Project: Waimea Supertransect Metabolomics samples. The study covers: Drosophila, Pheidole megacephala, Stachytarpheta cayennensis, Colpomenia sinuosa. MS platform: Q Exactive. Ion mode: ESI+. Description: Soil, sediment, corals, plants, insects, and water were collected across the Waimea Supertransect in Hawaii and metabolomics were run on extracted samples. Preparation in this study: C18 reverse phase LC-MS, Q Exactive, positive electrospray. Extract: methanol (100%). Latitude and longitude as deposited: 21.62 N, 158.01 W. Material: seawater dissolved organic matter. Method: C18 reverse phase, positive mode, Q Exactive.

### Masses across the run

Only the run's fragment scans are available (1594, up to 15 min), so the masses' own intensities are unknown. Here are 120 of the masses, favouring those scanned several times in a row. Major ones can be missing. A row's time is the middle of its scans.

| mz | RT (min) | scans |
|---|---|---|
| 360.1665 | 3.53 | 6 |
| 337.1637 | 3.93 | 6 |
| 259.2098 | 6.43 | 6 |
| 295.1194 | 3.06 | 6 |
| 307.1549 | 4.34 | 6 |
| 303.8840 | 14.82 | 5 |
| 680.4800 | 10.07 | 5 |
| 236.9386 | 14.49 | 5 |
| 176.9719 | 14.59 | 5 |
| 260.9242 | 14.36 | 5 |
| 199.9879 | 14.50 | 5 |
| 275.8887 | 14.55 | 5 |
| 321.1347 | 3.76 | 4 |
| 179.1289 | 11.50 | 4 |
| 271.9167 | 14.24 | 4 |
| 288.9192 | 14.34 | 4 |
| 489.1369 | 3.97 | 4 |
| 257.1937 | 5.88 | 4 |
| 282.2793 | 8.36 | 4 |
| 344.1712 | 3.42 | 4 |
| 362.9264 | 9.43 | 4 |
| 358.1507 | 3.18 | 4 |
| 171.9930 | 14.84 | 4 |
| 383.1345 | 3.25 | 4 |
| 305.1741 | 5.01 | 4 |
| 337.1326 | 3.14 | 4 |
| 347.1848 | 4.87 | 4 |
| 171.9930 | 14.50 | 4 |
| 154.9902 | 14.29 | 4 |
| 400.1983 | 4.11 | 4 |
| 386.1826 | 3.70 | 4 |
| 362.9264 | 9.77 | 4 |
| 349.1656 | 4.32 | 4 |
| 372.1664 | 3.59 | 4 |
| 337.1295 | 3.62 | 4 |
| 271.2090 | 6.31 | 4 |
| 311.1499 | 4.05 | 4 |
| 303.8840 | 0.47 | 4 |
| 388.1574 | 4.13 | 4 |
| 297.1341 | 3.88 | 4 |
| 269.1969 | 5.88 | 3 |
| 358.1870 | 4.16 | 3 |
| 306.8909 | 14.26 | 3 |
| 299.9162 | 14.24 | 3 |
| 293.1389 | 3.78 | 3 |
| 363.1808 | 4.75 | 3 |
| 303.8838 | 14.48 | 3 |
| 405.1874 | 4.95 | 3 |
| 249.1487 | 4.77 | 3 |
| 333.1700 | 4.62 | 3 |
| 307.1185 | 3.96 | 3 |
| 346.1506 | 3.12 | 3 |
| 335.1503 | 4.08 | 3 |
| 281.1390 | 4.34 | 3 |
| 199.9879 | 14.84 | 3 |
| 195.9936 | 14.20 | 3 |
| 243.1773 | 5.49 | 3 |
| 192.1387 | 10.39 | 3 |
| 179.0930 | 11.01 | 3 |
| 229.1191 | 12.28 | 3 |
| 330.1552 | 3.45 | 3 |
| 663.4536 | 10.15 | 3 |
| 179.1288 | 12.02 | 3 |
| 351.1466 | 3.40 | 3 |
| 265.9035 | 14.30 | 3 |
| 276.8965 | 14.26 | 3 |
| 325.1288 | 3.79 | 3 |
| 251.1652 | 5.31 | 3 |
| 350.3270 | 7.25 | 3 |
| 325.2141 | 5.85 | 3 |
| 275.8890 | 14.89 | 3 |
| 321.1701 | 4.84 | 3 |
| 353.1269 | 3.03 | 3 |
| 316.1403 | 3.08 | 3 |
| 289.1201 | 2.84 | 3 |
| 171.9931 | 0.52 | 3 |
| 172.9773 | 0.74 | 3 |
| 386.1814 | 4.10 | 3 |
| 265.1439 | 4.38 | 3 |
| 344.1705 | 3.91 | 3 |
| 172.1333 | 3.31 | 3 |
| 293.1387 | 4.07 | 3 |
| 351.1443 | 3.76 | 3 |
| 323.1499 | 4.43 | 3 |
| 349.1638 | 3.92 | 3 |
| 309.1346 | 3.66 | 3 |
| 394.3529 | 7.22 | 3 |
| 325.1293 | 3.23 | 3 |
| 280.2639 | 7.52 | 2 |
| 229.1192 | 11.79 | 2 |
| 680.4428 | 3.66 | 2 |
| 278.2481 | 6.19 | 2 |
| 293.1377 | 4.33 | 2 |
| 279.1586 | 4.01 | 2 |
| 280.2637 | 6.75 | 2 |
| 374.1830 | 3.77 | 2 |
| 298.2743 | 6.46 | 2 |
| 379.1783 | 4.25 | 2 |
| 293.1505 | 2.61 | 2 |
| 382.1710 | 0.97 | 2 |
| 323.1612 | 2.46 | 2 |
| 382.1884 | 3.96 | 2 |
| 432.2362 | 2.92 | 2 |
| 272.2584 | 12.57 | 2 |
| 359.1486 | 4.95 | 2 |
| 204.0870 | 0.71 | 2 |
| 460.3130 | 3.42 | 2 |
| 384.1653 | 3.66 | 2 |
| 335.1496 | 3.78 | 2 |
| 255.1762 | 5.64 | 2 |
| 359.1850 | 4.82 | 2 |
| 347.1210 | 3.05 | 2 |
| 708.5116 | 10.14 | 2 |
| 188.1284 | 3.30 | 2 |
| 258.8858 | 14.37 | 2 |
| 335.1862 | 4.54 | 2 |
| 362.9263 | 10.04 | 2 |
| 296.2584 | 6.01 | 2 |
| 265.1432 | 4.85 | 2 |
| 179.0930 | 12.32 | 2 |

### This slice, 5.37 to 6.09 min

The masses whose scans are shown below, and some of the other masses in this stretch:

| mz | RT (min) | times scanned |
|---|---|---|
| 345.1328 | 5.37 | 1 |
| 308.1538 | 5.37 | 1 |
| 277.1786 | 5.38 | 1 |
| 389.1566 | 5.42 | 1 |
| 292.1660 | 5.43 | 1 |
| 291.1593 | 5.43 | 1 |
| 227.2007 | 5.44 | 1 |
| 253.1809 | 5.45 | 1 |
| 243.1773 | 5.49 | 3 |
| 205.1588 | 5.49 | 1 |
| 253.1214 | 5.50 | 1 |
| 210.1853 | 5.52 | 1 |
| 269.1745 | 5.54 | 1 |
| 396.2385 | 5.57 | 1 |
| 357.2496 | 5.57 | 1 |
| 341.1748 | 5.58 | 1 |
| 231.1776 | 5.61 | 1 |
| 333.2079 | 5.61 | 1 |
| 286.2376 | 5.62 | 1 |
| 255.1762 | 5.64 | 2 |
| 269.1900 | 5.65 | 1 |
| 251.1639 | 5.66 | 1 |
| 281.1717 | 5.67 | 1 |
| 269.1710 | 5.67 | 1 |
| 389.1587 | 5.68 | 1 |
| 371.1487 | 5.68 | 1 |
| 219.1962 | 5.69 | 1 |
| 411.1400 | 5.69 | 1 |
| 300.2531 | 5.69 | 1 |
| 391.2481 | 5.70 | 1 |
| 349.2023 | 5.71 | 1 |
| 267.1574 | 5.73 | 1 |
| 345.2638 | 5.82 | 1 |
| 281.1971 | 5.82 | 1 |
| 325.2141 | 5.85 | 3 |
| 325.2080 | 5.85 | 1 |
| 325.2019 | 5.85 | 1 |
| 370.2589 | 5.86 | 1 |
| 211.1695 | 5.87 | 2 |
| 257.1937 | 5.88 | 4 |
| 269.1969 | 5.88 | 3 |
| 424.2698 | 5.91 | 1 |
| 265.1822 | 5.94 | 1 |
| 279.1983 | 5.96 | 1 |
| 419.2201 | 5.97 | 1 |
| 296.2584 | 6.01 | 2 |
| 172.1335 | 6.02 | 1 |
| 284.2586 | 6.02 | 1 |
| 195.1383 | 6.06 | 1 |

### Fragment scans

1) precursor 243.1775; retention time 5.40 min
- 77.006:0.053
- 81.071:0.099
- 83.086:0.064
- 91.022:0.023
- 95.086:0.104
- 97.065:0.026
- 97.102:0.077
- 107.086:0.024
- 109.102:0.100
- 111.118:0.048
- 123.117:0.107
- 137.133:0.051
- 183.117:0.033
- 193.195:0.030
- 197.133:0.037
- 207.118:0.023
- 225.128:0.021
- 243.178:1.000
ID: Likely formula C14H26OS ([M+H]+, ion C14H27OS+). (p = 0.75).
Annotated peaks: 77.006 = C2H5OS+ | 81.071 = C6H9+ | 83.086 = C6H11+ | 91.022 = C3H7OS+ | 95.086 = C7H11+ | 97.065 = C6H9O+ | 97.102 = C7H13+ | 107.086 = C8H11+ | 109.102 = C8H13+ | 111.118 = C8H15+ | 123.117 = C9H15+ | 137.133 = C10H17+ | 193.195 = C14H25+ (loss of H2OS) | 243.178 = precursor

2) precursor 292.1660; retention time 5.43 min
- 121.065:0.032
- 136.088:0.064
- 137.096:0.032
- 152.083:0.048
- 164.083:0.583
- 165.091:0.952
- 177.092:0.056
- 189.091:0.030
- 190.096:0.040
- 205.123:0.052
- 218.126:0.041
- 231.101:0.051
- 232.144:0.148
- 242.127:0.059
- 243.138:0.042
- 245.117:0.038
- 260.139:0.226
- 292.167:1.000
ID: Likely formula C15H21N3O3 ([M+H]+, ion C15H22N3O3+). (p = 0.72).
Annotated peaks: 136.088 = C7H10N3+ | 165.091 = C10H13O2+ | 177.092 = C11H13O2+ | 205.123 = C13H17O2+ (loss of C2H5N3O) | 231.101 = C14H15O3+ (loss of CH7N3) | 232.144 = C13H18N3O+ (loss of C2H4O2) | 260.139 = C14H18N3O2+ (loss of CH4O) | 292.167 = precursor

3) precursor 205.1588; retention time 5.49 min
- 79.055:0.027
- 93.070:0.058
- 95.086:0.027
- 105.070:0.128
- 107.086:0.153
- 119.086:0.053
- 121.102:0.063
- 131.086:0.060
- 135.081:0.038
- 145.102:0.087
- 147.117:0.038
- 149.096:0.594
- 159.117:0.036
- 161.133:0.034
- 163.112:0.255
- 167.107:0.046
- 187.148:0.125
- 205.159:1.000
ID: Composition C14H21O+; not identified further. (p = 1.00).
Annotated peaks: 79.055 = C6H7+ | 93.070 = C7H9+ | 95.086 = C7H11+ | 105.070 = C8H9+ | 107.086 = C8H11+ (loss of C6H10O) | 119.086 = C9H11+ (loss of C5H10O) | 121.102 = C9H13+ (loss of C5H8O) | 131.086 = C10H11+ (loss of C4H10O) | 135.081 = C9H11O+ (loss of C5H10) | 145.102 = C11H13+ (loss of C3H8O) | 147.117 = C11H15+ (loss of C3H6O) | 149.096 = C10H13O+ (loss of C4H8) | 159.117 = C12H15+ (loss of C2H6O) | 161.133 = C12H17+ (loss of C2H4O) | 163.112 = C11H15O+ (loss of C3H6) | 187.148 = C14H19+ (loss of H2O) | 205.159 = precursor

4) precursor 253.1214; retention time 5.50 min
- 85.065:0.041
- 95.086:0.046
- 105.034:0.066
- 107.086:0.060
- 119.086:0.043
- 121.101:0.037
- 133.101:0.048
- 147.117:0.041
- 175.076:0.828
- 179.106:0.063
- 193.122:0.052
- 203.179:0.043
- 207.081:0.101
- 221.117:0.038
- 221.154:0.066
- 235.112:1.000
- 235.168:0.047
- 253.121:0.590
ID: Likely formula C17H16O2 ([M+H]+, ion C17H17O2+). (p = 0.95).
Annotated peaks: 85.065 = C5H9O+ | 95.086 = C7H11+ | 105.034 = C7H5O+ | 107.086 = C8H11+ | 119.086 = C9H11+ | 133.101 = C10H13+ | 175.076 = C11H11O2+ (loss of C6H6) | 207.081 = C15H11O+ (loss of C2H6O) | 235.112 = C17H15O+ (loss of H2O) | 253.121 = precursor

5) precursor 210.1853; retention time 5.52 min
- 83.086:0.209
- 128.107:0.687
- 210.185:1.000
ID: Likely formula C13H23NO ([M+H]+, ion C13H24NO+). (p = 0.86).
Annotated peaks: 83.086 = C6H11+ | 128.107 = C7H14NO+ (loss of C6H10) | 210.185 = precursor

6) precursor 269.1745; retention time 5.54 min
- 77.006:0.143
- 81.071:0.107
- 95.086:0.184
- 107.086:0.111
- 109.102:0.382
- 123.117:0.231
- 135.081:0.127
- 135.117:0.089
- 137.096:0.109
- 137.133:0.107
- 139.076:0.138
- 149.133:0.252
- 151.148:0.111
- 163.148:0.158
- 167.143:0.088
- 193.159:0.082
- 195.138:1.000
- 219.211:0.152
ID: Likely formula C15H24O4 ([M+H]+, ion C15H25O4+). (p = 0.89).
Annotated peaks: 81.071 = C6H9+ | 95.086 = C7H11+ | 107.086 = C8H11+ | 109.102 = C8H13+ | 123.117 = C9H15+ | 135.081 = C9H11O+ | 135.117 = C10H15+ | 137.096 = C9H13O+ | 137.133 = C10H17+ | 139.076 = C8H11O2+ | 149.133 = C11H17+ | 151.148 = C11H19+ | 163.148 = C12H19+ | 167.143 = C11H19O+ | 193.159 = C13H21O+ (loss of C2H4O3) | 195.138 = C12H19O2+ (loss of C3H6O2)

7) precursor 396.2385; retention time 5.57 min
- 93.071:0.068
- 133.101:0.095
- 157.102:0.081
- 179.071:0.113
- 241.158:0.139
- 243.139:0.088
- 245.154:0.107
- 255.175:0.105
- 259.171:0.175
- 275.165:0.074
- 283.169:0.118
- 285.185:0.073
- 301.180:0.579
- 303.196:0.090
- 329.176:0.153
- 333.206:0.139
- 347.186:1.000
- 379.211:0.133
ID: Likely formula C21H30O6 ([M+NH4]+, ion C21H34NO6+). (p = 0.95).
Annotated peaks: 93.071 = C7H9+ | 133.101 = C10H13+ | 157.102 = C12H13+ | 179.071 = C10H11O3+ | 245.154 = C16H21O2+ | 255.175 = C18H23O+ | 259.171 = C17H23O2+ | 275.165 = C17H23O3+ | 283.169 = C19H23O2+ | 285.185 = C19H25O2+ | 301.180 = C19H25O3+ | 303.196 = C19H27O3+ (loss of C2H7NO3) | 329.176 = C20H25O4+ | 333.206 = C20H29O4+ (loss of CH5NO2) | 347.186 = C20H27O5+ | 379.211 = C21H31O6+ (loss of NH3)

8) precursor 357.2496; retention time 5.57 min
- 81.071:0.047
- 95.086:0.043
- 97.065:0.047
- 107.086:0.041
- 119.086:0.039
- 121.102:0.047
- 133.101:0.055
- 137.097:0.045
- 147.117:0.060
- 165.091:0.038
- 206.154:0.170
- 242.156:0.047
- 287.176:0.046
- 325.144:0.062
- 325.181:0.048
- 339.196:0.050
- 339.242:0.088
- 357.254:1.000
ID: Losses from the precursor: H2O to 339.242. Low-mass fragments fit 147.117 C11H15+, 133.101 C10H13+, 121.102 C9H13+, 119.086 C9H11+, 107.086 C8H11+, 95.086 C7H11+, 81.071 C6H9+.

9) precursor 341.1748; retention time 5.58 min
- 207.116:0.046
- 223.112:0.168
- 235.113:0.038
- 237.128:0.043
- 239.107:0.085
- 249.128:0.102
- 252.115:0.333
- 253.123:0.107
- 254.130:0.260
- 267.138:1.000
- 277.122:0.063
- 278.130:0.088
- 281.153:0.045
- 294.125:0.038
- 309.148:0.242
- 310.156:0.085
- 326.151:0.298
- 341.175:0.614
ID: Composition C21H25O4+; not identified further. (p = 0.99).
Annotated peaks: 207.116 = C16H15+ | 223.112 = C16H15O+ | 237.128 = C17H17O+ | 239.107 = C16H15O2+ | 249.128 = C18H17O+ (loss of C3H8O3) | 252.115 = C17H16O2+• | 253.123 = C17H17O2+ (loss of C4H8O2) | 254.130 = C17H18O2+• | 267.138 = C18H19O2+ (loss of C3H6O2) | 277.122 = C19H17O2+ | 281.153 = C19H21O2+ (loss of C2H4O2) | 309.148 = C20H21O3+ (loss of CH4O) | 326.151 = C20H22O4+• | 341.175 = precursor

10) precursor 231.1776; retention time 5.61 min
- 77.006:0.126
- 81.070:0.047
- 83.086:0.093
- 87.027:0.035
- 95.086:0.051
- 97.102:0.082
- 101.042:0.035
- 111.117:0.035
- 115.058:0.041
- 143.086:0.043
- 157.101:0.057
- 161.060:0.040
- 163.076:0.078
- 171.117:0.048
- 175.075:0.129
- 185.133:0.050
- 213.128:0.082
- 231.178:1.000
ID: Composition C13H27OS+; not identified further. This scan alone may not settle the call.

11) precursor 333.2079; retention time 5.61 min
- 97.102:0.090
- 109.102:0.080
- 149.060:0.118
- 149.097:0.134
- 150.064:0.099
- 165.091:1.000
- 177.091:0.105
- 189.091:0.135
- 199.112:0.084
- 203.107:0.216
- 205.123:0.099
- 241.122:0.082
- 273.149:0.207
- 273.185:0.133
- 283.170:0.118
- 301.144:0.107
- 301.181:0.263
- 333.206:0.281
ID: Likely formula C20H28O4 ([M+H]+, ion C20H29O4+). (p = 0.85).
Annotated peaks: 97.102 = C7H13+ | 109.102 = C8H13+ | 149.060 = C9H9O2+ | 149.097 = C10H13O+ | 165.091 = C10H13O2+ | 177.091 = C11H13O2+ | 189.091 = C12H13O2+ | 199.112 = C14H15O+ | 203.107 = C13H15O2+ | 205.123 = C13H17O2+ | 273.149 = C17H21O3+ (loss of C3H8O) | 273.185 = C18H25O2+ (loss of C2H4O2) | 283.170 = C19H23O2+ | 301.181 = C19H25O3+ (loss of CH4O) | 333.206 = precursor

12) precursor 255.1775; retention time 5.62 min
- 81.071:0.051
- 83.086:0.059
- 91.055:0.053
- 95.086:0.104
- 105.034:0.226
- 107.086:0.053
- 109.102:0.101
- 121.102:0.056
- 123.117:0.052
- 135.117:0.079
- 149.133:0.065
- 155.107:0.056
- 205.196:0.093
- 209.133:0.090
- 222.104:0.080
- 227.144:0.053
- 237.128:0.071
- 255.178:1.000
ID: Ion formula probably C15H27OS+. This scan alone may not settle the call. (p = 0.71).
Annotated peaks: 81.071 = C6H9+ | 83.086 = C6H11+ | 91.055 = C7H7+ | 95.086 = C7H11+ | 107.086 = C8H11+ | 109.102 = C8H13+ | 121.102 = C9H13+ | 123.117 = C9H15+ | 135.117 = C10H15+ | 149.133 = C11H17+ | 205.196 = C15H25+ (loss of H2OS) | 255.178 = precursor

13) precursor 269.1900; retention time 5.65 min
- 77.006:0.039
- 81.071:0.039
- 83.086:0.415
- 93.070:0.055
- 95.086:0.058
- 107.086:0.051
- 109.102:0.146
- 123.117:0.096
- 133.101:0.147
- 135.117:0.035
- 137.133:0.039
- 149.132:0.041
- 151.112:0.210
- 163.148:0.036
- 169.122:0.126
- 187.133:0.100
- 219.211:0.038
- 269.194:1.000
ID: Ranked ion formulas (unconfirmed): C19H25O+, score 0.61. Assuming C19H25O+: peaks explained: 163.148 C12H19+, 151.112 C10H15O+, 149.132 C11H17+, 137.133 C10H17+, 135.117 C10H15+, 133.101 C10H13+, 123.117 C9H15+, 109.102 C8H13+, 107.086 C8H11+, 95.086 C7H11+, 93.070 C7H9+, 83.086 C6H11+, 81.071 C6H9+.

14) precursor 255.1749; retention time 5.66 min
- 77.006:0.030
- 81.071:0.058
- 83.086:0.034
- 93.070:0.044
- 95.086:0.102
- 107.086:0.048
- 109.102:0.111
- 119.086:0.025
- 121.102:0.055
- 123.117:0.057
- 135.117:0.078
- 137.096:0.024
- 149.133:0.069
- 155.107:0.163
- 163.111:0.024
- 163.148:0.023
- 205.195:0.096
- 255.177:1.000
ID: Low-mass fragments fit 149.133 C11H17+, 135.117 C10H15+, 123.117 C9H15+, 121.102 C9H13+, 119.086 C9H11+, 109.102 C8H13+, 107.086 C8H11+, 95.086 C7H11+, 93.070 C7H9+, 83.086 C6H11+, 81.071 C6H9+.

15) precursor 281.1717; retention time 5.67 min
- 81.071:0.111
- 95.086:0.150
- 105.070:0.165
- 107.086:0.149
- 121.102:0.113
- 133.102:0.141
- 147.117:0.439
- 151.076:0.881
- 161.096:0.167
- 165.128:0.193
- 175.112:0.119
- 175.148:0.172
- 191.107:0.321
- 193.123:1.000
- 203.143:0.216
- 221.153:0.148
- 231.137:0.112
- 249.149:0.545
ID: Low-mass fragments fit 95.086 C7H11+, 81.071 C6H9+.

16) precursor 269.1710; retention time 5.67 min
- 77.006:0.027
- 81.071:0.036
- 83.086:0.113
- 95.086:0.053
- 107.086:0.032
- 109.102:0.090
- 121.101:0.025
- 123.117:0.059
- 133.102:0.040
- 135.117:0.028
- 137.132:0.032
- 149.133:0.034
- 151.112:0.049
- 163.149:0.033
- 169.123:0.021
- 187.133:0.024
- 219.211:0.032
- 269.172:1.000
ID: Likely formula C13H26O4 ([M+Na]+, ion C13H26NaO4+). Another ion of the same compound would help confirm this. (p = 0.73).
Annotated peaks: 81.071 = C6H9+ | 83.086 = C6H11+ | 95.086 = C7H11+ | 107.086 = C8H11+ | 109.102 = C8H13+ | 121.101 = C9H13+ | 123.117 = C9H15+ | 133.102 = C10H13+ | 135.117 = C10H15+ | 137.132 = C10H17+ | 149.133 = C11H17+ | 151.112 = C10H15O+ | 163.149 = C12H19+ | 169.123 = C10H17O2+ | 187.133 = C10H19O3+ (loss of C3H7NaO) | 269.172 = precursor

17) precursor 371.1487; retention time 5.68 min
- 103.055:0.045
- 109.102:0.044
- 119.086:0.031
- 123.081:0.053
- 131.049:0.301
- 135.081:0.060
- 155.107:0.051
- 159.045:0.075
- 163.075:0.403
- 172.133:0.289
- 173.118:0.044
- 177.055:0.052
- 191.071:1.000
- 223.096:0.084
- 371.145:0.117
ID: Composition C21H23O6+; not identified further. This scan alone may not settle the call. (p = 0.92).
Annotated peaks: 103.055 = C8H7+ | 109.102 = C8H13+ | 123.081 = C8H11O+ | 131.049 = C9H7O+ | 135.081 = C9H11O+ | 155.107 = C9H15O2+ | 159.045 = C10H7O2+ | 163.075 = C10H11O2+ | 173.118 = C9H17O3+ | 177.055 = C10H9O3+ | 191.071 = C11H11O3+ | 223.096 = C12H15O4+

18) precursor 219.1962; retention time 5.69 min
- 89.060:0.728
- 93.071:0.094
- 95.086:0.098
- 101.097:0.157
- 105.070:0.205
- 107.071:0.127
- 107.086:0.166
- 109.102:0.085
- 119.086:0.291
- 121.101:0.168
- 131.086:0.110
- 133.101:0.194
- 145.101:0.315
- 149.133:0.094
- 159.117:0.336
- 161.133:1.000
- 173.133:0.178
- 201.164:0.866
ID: Likely formula C12H26O3 ([M+H]+, ion C12H27O3+). Much of the strong signal is not assigned to this ion.

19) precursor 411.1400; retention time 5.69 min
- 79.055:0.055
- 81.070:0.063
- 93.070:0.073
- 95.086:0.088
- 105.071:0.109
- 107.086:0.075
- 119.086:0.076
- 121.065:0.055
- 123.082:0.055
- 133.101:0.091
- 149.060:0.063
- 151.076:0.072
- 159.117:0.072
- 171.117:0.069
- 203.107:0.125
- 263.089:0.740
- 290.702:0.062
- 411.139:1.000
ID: Low-mass fragments fit 159.117 C12H15+, 133.101 C10H13+, 123.082 C8H11O+, 119.086 C9H11+, 107.086 C8H11+, 105.071 C8H9+, 95.086 C7H11+, 93.070 C7H9+, 81.070 C6H9+, 79.055 C6H7+. Ranked ion formulas (unconfirmed): C18H23N2O9+, score 0.17.

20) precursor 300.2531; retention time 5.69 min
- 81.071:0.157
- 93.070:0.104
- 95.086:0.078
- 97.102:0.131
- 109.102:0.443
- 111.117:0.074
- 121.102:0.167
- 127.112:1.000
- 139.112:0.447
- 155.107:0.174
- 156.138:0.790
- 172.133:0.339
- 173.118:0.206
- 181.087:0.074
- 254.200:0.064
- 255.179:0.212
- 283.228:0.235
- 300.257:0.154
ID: Composition C17H34NO3+; not identified further. (p = 0.99).
Annotated peaks: 81.071 = C6H9+ | 93.070 = C7H9+ | 95.086 = C7H11+ | 97.102 = C7H13+ | 109.102 = C8H13+ | 111.117 = C8H15+ | 121.102 = C9H13+ | 127.112 = C8H15O+ | 139.112 = C9H15O+ | 155.107 = C9H15O2+ | 156.138 = C9H18NO+ | 172.133 = C9H18NO2+ | 173.118 = C9H17O3+ | 283.228 = C17H31O3+ (loss of NH3) | 300.257 = precursor

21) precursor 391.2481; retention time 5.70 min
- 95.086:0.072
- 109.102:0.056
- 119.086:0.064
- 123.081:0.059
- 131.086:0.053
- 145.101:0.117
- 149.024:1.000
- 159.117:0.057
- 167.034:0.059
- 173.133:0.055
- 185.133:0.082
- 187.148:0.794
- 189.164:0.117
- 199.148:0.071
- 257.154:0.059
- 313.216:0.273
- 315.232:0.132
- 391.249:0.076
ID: Ion formula probably C21H36NaO5+. This scan alone may not settle the call. (p = 0.82).
Candidates for C21H36O5 [M+Na]+, with the chance of each: 0.09 CCCCCCCc1ccc(OCCOCCOCCOCCO)cc1 (in silico) | 0.05 OCCCCCCCCCc1ccc(OCCOCCOCCO)cc1 (in silico) | 0.86 not listed
Annotated peaks: 95.086 = C7H11+ | 109.102 = C8H13+ | 119.086 = C9H11+ | 123.081 = C8H11O+ | 131.086 = C10H11+ | 145.101 = C11H13+ | 149.024 = C8H5O3+ | 159.117 = C12H15+ | 167.034 = C8H7O4+ | 173.133 = C13H17+ | 185.133 = C14H17+ | 187.148 = C14H19+ | 189.164 = C14H21+ | 199.148 = C15H19+ | 257.154 = C15H22NaO2+ | 391.249 = precursor

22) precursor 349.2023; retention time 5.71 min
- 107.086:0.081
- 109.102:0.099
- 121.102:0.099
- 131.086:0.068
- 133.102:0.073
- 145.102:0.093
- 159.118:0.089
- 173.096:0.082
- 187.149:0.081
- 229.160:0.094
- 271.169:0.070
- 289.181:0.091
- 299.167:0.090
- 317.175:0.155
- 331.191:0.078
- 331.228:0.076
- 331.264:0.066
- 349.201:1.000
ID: Likely formula C20H28O5 ([M+H]+, ion C20H29O5+). (p = 0.75).
Annotated peaks: 107.086 = C8H11+ | 109.102 = C8H13+ | 121.102 = C9H13+ | 131.086 = C10H11+ | 133.102 = C10H13+ | 145.102 = C11H13+ | 159.118 = C12H15+ | 173.096 = C12H13O+ | 187.149 = C14H19+ | 229.160 = C16H21O+ | 271.169 = C18H23O2+ (loss of C2H6O3) | 289.181 = C18H25O3+ (loss of C2H4O2) | 299.167 = C19H23O3+ | 317.175 = C19H25O4+ (loss of CH4O) | 331.191 = C20H27O4+ (loss of H2O) | 349.201 = precursor

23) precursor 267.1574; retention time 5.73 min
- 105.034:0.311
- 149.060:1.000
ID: [M+H]+ of C15H22O4; best candidate, uncertain: 2-(2-butoxyethoxy)ethyl benzoate, CCCCOCCOCCOC(=O)c1ccccc1. (p = 0.70). Likely class: Benzene and substituted derivatives.
Candidates for C15H22O4 [M+H]+, with the chance of each: 0.70 2-(2-butoxyethoxy)ethyl benzoate, CCCCOCCOCCOC(=O)c1ccccc1 | 0.30 not listed
Annotated peaks: 105.034 = C7H5O+ | 149.060 = C9H9O2+

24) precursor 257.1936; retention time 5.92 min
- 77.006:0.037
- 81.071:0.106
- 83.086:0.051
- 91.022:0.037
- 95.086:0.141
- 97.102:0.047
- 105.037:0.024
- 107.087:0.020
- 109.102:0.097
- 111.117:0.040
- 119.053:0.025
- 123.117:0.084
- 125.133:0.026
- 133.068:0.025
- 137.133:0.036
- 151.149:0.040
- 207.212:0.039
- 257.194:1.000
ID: Likely formula C15H28OS ([M+H]+, ion C15H29OS+). (p = 0.89).
Annotated peaks: 77.006 = C2H5OS+ | 81.071 = C6H9+ | 83.086 = C6H11+ | 91.022 = C3H7OS+ | 95.086 = C7H11+ | 97.102 = C7H13+ | 105.037 = C4H9OS+ | 107.087 = C8H11+ | 109.102 = C8H13+ | 111.117 = C8H15+ | 119.053 = C5H11OS+ | 123.117 = C9H15+ | 125.133 = C9H17+ | 133.068 = C6H13OS+ | 137.133 = C10H17+ | 151.149 = C11H19+ | 207.212 = C15H27+ (loss of H2OS) | 257.194 = precursor

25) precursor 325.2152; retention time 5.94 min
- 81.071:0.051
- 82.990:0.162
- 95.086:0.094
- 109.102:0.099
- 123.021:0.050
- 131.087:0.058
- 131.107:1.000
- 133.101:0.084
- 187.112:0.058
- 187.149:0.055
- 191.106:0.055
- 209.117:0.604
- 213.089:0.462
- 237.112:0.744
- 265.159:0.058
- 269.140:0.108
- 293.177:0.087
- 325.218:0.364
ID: Ion formula probably C22H29O2+. This scan alone may not settle the call.

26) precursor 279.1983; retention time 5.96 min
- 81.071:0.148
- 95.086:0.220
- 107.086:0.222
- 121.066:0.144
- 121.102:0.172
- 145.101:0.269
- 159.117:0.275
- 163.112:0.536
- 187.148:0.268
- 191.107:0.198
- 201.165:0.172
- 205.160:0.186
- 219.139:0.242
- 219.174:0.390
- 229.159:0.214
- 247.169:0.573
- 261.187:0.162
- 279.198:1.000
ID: Losses from the precursor: H2O to 261.187. Low-mass fragments fit 121.102 C9H13+, 107.086 C8H11+, 95.086 C7H11+, 81.071 C6H9+.

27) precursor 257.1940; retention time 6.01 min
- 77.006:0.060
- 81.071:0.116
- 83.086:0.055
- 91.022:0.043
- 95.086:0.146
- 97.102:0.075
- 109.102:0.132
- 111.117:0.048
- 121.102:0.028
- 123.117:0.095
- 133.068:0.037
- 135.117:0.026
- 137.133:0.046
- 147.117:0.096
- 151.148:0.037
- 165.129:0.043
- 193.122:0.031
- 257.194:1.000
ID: Likely formula C15H28OS ([M+H]+, ion C15H29OS+). (p = 0.87).
Annotated peaks: 77.006 = C2H5OS+ | 81.071 = C6H9+ | 83.086 = C6H11+ | 91.022 = C3H7OS+ | 95.086 = C7H11+ | 97.102 = C7H13+ | 109.102 = C8H13+ | 111.117 = C8H15+ | 121.102 = C9H13+ | 123.117 = C9H15+ | 133.068 = C6H13OS+ | 135.117 = C10H15+ | 137.133 = C10H17+ | 151.148 = C11H19+ | 165.129 = C11H17O+ | 257.194 = precursor

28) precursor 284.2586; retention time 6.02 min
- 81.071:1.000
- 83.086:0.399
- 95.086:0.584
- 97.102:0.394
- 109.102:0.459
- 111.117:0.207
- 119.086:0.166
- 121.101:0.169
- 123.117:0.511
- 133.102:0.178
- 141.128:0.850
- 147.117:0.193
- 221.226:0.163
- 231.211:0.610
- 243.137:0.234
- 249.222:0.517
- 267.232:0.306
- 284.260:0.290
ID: Composition C17H34NO2+; not identified further. (p = 1.00).
Annotated peaks: 81.071 = C6H9+ | 83.086 = C6H11+ | 95.086 = C7H11+ | 97.102 = C7H13+ | 109.102 = C8H13+ | 111.117 = C8H15+ | 119.086 = C9H11+ | 121.101 = C9H13+ | 123.117 = C9H15+ | 133.102 = C10H13+ | 141.128 = C9H17O+ | 147.117 = C11H15+ | 221.226 = C16H29+ (loss of CH5NO2) | 231.211 = C17H27+ (loss of 2 H2O + NH3) | 249.222 = C17H29O+ (loss of H2O + NH3) | 267.232 = C17H31O2+ (loss of NH3) | 284.260 = precursor

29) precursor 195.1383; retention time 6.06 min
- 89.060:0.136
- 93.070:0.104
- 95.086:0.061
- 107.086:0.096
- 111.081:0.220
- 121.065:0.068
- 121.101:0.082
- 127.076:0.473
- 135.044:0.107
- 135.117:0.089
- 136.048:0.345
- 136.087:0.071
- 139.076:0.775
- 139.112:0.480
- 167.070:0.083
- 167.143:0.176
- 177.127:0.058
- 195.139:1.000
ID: Composition C12H19O2+; not identified further. (p = 1.00).
Annotated peaks: 93.070 = C7H9+ | 95.086 = C7H11+ | 107.086 = C8H11+ (loss of C4H8O2) | 111.081 = C7H11O+ (loss of C5H8O) | 121.065 = C8H9O+ (loss of C4H10O) | 121.101 = C9H13+ (loss of C3H6O2) | 127.076 = C7H11O2+ (loss of C5H8) | 135.117 = C10H15+ (loss of C2H4O2) | 139.076 = C8H11O2+ (loss of C4H8) | 139.112 = C9H15O+ (loss of C3H4O) | 167.143 = C11H19O+ (loss of CO) | 177.127 = C12H17O+ (loss of H2O) | 195.139 = precursor

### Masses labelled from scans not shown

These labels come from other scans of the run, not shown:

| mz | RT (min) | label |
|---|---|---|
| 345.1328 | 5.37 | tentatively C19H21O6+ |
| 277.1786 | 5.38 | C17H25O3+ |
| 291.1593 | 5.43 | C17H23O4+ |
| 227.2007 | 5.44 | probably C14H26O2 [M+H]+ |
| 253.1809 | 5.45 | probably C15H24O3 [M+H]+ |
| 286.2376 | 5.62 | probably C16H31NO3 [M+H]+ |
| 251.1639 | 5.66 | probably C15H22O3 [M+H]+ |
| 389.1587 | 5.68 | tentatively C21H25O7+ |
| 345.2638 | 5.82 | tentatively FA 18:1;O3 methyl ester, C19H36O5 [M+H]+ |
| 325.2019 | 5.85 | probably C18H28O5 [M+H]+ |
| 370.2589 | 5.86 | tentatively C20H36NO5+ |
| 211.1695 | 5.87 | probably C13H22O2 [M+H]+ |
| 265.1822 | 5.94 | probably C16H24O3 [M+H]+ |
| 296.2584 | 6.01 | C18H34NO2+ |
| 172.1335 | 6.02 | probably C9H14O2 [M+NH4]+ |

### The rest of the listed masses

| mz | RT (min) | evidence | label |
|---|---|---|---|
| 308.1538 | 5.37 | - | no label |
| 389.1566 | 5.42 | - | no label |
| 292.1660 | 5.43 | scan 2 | probably C15H21N3O3 [M+H]+ |
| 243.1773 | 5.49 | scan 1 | probably C14H26OS [M+H]+ |
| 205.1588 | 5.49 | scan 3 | C14H21O+ |
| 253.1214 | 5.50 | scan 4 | probably C17H16O2 [M+H]+ |
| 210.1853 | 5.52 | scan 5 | probably C13H23NO [M+H]+ |
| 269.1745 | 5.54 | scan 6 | probably C15H24O4 [M+H]+ |
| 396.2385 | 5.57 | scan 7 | probably C21H30O6 [M+NH4]+ |
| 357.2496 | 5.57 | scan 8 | no label |
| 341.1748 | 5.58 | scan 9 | C21H25O4+ |
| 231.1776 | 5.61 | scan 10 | probably C13H27OS+ |
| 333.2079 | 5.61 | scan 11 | probably C20H28O4 [M+H]+ |
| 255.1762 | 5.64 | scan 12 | tentatively C15H27OS+ |
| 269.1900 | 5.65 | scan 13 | no label |
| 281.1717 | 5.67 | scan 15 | no label |
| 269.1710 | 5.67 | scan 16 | probably C13H26O4 [M+Na]+ |
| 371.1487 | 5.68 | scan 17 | probably C21H23O6+ |
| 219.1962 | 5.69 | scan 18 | probably C12H26O3 [M+H]+ (the spectrum may be mixed) |
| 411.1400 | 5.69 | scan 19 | no label |
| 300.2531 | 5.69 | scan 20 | C17H34NO3+ |
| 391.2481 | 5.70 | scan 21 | tentatively C21H36NaO5+ |
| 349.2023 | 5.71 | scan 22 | probably C20H28O5 [M+H]+ |
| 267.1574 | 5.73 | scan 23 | tentatively 2-(2-butoxyethoxy)ethyl benzoate, C15H22O4 [M+H]+, usually a lab contaminant |
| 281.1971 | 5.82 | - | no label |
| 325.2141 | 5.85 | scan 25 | tentatively C22H29O2+ |
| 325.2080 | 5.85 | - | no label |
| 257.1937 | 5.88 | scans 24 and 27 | probably C15H28OS [M+H]+ |
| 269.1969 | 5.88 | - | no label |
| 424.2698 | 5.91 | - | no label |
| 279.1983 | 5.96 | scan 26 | no label |
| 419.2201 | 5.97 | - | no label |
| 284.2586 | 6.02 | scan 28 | C17H34NO2+ |
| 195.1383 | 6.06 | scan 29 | C12H19O2+ |